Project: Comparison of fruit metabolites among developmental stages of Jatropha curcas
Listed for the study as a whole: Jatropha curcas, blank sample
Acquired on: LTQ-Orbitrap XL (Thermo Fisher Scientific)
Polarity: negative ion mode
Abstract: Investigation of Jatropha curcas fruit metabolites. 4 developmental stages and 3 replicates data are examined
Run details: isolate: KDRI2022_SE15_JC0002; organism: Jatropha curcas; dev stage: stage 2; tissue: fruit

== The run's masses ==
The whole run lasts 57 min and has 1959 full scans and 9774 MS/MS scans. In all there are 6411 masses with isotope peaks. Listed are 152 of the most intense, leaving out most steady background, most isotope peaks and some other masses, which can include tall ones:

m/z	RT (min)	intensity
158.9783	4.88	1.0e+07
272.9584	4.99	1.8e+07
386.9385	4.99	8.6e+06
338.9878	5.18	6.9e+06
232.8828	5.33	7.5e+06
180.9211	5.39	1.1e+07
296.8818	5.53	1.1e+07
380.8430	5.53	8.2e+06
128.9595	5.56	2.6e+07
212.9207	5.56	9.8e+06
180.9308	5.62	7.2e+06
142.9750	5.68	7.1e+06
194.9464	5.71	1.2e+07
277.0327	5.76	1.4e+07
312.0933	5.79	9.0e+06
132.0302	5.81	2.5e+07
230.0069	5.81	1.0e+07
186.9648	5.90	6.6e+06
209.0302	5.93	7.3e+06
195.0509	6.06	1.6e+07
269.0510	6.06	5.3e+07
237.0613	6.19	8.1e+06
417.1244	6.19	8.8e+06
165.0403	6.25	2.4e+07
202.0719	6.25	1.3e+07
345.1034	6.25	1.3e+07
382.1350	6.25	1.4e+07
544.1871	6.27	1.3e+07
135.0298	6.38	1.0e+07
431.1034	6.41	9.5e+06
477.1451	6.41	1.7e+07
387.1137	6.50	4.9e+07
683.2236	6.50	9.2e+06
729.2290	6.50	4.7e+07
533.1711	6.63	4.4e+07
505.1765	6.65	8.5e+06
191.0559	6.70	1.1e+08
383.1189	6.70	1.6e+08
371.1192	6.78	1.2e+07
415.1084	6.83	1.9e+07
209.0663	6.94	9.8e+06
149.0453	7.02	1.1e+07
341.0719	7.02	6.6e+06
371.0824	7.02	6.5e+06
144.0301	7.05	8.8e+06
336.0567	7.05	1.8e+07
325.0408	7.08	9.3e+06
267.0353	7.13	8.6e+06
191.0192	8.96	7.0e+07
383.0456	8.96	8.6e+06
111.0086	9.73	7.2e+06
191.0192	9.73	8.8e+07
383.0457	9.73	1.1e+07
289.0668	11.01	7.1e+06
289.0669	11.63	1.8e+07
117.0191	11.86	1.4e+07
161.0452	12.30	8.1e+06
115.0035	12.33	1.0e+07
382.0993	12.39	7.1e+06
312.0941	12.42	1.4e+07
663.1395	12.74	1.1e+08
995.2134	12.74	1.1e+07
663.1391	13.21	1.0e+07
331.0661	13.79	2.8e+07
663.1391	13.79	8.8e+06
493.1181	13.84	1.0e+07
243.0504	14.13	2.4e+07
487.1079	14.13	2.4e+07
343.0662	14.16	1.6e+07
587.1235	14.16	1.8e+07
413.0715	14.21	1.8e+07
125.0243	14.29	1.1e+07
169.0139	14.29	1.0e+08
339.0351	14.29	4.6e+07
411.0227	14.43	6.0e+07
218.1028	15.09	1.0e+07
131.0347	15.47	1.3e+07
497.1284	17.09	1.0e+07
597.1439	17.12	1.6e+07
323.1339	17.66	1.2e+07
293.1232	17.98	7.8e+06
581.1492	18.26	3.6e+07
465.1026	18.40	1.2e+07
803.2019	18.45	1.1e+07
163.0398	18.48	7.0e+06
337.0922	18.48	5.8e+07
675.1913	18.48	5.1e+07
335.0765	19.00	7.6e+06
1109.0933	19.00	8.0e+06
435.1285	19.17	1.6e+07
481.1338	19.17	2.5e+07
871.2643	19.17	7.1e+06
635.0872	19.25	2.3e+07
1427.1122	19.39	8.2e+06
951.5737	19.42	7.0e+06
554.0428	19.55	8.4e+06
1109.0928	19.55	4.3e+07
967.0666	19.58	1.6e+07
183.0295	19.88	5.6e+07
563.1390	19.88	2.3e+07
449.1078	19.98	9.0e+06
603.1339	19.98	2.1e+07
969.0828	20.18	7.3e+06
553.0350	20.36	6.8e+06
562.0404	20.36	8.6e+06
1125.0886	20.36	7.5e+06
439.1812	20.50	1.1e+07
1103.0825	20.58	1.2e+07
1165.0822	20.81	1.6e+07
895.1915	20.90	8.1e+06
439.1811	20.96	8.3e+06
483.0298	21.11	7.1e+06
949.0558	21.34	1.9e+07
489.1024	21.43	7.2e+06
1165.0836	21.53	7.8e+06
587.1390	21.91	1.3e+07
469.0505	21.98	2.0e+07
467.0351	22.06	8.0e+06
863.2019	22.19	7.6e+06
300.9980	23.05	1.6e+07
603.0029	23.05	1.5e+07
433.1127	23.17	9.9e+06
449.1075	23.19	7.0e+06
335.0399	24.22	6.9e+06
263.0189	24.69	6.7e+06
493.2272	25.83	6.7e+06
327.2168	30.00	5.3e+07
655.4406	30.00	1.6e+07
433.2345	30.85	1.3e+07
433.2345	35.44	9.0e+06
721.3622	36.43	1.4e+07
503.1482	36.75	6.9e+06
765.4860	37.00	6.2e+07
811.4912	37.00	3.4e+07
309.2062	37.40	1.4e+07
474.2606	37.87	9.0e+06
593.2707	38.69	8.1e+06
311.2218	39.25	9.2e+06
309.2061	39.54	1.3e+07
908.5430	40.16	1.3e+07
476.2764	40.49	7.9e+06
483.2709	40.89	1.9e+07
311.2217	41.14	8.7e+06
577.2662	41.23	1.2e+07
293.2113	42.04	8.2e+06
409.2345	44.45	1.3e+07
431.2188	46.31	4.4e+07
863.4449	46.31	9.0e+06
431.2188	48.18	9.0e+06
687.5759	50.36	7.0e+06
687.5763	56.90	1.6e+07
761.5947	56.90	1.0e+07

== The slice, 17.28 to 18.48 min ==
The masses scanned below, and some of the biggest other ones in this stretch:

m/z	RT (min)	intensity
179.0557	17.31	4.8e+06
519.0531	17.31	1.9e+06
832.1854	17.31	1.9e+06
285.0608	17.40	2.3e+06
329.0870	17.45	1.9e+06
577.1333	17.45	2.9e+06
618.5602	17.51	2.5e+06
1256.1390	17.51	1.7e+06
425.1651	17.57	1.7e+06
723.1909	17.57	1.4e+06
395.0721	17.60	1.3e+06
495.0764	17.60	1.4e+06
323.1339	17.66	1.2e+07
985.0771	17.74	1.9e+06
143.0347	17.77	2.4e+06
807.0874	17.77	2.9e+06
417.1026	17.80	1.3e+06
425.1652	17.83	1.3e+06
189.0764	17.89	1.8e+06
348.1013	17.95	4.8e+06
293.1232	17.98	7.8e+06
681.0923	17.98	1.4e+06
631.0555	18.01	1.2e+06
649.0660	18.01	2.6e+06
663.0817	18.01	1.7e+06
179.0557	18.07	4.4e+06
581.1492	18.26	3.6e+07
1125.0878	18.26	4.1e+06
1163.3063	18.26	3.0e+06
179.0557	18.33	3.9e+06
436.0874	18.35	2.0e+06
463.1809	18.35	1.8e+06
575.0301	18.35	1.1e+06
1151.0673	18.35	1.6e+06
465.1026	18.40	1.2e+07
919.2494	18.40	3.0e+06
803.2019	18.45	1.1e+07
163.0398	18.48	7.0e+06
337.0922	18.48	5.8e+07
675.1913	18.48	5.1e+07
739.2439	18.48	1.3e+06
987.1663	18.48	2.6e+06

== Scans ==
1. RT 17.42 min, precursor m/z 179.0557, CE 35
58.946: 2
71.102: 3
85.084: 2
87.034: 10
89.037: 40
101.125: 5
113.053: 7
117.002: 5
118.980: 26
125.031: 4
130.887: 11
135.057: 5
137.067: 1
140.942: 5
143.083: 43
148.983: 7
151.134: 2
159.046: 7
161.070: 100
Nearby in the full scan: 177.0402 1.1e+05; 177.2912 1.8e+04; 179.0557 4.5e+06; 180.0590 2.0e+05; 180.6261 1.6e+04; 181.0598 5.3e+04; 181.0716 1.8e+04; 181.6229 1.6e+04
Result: Ion formula probably C6H11O6-. Another ion of the same compound would help confirm this. Some main peaks are unassigned, so the spectrum may be mixed.

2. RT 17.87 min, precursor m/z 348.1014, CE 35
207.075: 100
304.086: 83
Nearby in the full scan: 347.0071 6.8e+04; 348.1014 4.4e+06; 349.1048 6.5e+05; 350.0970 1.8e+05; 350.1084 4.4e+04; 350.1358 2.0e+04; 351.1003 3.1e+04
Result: Ion formula probably C16H18N3O4S-. This scan alone may not settle the call. Some main peaks are unassigned, so the spectrum may be mixed.

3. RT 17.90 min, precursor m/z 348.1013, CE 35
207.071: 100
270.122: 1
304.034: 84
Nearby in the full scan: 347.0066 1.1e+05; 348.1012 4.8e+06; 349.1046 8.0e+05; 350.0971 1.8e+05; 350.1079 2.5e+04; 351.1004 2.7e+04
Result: Ion formula probably C16H18N3O4S-. This scan alone may not settle the call.

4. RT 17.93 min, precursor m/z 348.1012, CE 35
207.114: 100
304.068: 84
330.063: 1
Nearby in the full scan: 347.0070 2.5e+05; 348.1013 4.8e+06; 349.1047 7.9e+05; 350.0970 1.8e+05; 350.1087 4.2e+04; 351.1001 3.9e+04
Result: Tentatively Ampicillin, CC1(C)SC2C(NC(=O)C(N)c3ccccc3)C(=O)N2C1C(=O)O or a related isomer (C16H19N3O4S, [M-H]-). This scan alone may not settle the call.
Peaks:
m/z 207.114 C11H15N2O2-
m/z 304.068 C15H14NO4S-

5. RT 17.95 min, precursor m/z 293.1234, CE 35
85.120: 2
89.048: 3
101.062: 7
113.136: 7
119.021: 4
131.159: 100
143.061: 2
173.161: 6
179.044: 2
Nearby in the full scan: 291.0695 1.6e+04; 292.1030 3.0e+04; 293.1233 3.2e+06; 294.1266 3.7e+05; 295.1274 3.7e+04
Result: Composition C12H21O8-; not identified further. This scan alone may not settle the call. Some main peaks are unassigned, so the spectrum may be mixed.

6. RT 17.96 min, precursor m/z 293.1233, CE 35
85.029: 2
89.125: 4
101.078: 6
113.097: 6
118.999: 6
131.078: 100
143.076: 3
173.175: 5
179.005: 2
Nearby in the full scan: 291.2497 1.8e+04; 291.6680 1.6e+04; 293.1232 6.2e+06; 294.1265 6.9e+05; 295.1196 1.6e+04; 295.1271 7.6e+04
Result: Composition C12H21O8-; not identified further. This scan alone may not settle the call. Some main peaks are unassigned, so the spectrum may be mixed.

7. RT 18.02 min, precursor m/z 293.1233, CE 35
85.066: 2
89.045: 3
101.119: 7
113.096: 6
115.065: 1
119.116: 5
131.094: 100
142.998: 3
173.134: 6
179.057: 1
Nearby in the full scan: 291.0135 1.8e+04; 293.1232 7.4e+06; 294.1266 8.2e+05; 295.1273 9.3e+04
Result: Composition C12H21O8-; not identified further. This scan alone may not settle the call. Some main peaks are unassigned, so the spectrum may be mixed.

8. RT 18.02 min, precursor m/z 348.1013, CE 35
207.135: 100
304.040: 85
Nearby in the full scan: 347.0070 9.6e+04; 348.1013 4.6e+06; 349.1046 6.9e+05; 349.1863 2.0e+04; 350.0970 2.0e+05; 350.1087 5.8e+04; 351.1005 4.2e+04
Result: Ion formula probably C16H18N3O4S-. This scan alone may not settle the call. Some main peaks are unassigned, so the spectrum may be mixed.

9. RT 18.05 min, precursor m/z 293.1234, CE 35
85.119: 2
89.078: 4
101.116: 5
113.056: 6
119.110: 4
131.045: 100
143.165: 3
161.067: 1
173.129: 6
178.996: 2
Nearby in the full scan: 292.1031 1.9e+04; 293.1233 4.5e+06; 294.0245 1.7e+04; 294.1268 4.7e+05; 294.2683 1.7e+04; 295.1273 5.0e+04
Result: Composition C12H21O8-; not identified further. This scan alone may not settle the call. Some main peaks are unassigned, so the spectrum may be mixed.

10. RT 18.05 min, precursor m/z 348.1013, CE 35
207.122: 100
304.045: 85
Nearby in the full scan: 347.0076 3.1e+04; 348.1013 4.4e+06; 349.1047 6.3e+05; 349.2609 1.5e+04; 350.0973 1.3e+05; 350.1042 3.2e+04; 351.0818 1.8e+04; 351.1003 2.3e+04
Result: Ion formula probably C16H18N3O4S-. This scan alone may not settle the call. Some main peaks are unassigned, so the spectrum may be mixed.

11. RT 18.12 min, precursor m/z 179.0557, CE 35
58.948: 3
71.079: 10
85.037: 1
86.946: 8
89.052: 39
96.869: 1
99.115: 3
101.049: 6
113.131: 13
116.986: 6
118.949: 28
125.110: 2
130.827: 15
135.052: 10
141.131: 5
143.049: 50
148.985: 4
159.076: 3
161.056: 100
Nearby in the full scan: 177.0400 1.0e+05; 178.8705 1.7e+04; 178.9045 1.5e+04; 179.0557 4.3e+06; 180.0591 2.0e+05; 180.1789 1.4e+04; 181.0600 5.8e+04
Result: Ion formula probably C6H11O6-. Another ion of the same compound would help confirm this. Some main peaks are unassigned, so the spectrum may be mixed.

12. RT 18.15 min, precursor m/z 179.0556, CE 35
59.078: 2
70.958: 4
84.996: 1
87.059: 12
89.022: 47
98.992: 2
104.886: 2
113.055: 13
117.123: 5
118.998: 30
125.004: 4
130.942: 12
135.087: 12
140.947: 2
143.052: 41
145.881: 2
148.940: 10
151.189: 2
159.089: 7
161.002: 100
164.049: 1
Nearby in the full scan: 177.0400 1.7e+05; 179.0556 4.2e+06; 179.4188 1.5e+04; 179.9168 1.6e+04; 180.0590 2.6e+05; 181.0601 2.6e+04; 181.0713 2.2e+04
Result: Ion formula probably C6H11O6-. Another ion of the same compound would help confirm this. Some main peaks are unassigned, so the spectrum may be mixed.

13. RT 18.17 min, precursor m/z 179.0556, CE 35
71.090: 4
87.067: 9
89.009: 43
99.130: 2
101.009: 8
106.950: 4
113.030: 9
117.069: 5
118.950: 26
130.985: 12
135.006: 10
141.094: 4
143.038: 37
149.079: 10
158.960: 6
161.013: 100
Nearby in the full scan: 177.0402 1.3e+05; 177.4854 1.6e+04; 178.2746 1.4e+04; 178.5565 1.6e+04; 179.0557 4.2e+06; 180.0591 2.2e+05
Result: Ion formula probably C6H11O6-. Another ion of the same compound would help confirm this. Some main peaks are unassigned, so the spectrum may be mixed.

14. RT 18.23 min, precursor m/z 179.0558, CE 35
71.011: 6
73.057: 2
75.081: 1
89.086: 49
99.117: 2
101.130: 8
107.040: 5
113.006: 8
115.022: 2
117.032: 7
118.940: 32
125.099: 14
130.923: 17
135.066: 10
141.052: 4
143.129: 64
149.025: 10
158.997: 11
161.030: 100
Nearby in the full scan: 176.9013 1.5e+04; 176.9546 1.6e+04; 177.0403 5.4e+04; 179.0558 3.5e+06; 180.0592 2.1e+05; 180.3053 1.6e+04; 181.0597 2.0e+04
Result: Ion formula probably C6H11O6-. Another ion of the same compound would help confirm this. Some main peaks are unassigned, so the spectrum may be mixed.

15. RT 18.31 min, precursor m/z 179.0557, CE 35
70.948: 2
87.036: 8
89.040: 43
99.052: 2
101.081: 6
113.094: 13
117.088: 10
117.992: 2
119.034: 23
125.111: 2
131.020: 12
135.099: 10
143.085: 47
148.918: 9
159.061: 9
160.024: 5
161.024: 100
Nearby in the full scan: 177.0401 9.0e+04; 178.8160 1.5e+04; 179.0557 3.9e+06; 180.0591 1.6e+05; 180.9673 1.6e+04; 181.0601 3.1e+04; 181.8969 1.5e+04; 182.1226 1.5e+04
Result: Ion formula probably C6H11O6-. Another ion of the same compound would help confirm this. Some main peaks are unassigned, so the spectrum may be mixed.

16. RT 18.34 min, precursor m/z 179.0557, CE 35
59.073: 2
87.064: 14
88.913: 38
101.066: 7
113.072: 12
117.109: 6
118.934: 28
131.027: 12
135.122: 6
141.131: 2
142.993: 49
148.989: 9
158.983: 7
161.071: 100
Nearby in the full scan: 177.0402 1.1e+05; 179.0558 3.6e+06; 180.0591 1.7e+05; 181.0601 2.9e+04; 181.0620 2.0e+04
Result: Ion formula probably C6H11O6-. Another ion of the same compound would help confirm this. Some main peaks are unassigned, so the spectrum may be mixed.

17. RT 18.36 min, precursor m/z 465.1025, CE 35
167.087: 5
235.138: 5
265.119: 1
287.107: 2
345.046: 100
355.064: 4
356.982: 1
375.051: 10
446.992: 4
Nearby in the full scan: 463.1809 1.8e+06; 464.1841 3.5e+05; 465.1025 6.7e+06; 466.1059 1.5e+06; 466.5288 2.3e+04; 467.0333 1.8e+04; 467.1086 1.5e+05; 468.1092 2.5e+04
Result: [M-H]- of C21H22O12; best candidate, uncertain: O=C1c2c(cc(O)c(C3OC(CO)C(O)C(O)C3O)c2O)OC(c2ccc(O)c(O)c2)C1O. This scan alone may not settle the call.
Candidates for C21H22O12 [M-H]-, with the chance of each:
O=C1c2c(cc(O)c(C3OC(CO)C(O)C(O)C3O)c2O)OC(c2ccc(O)c(O)c2)C1O, p=0.57
other, p=0.43
Peaks:
m/z 167.087 C13H11-
m/z 345.046 C13H13O11-
m/z 375.051 C21H11O7-

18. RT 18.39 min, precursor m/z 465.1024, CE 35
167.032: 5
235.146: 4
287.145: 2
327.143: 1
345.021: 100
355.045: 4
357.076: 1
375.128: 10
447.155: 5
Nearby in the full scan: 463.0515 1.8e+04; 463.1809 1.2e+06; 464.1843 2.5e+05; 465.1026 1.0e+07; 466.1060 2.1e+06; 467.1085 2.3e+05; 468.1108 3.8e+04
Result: Ion formula probably C21H21O12-. This scan alone may not settle the call. Some main peaks are unassigned, so the spectrum may be mixed.

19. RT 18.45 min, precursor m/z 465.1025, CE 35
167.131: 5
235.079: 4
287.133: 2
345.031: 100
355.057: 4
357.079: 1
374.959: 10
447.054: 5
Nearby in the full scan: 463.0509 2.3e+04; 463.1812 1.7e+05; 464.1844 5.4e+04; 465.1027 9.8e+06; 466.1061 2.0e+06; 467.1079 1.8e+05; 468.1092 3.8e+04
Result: Ion formula probably C21H21O12-. This scan alone may not settle the call. Some main peaks are unassigned, so the spectrum may be mixed.

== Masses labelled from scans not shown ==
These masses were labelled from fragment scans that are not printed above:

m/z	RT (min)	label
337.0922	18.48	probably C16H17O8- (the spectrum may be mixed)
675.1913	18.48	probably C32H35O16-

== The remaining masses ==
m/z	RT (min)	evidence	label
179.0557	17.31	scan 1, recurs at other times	tentatively C6H11O6- (the spectrum may be mixed) (perhaps background, or a peak's tail)
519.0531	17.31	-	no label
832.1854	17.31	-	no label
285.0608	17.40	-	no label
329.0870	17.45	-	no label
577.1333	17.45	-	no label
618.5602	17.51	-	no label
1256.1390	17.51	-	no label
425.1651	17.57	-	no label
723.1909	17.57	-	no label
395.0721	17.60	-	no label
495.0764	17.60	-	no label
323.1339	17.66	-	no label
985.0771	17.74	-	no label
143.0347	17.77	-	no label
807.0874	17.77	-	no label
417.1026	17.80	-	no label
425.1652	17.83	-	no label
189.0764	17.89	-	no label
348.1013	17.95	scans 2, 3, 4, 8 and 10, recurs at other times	tentatively Ampicillin or an isomer, C16H19N3O4S [M-H]- (perhaps background, or a peak's tail)
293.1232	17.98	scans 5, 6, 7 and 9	probably C12H21O8- (the spectrum may be mixed)
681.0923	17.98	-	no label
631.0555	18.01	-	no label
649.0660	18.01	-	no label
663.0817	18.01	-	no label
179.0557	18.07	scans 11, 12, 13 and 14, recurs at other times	tentatively C6H11O6- (the spectrum may be mixed) (perhaps background, or a peak's tail)
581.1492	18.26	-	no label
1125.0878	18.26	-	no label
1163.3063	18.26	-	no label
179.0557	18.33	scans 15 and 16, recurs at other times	tentatively C6H11O6- (the spectrum may be mixed) (perhaps background, or a peak's tail)
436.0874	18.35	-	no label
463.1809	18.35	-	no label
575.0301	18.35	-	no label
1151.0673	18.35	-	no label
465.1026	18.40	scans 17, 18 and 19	tentatively O=C1c2c(cc(O)c(C3OC(CO)C(O)C(O)C3O)c2O)OC(c2ccc(O)c(O)c2)C1O, C21H22O12 [M-H]-
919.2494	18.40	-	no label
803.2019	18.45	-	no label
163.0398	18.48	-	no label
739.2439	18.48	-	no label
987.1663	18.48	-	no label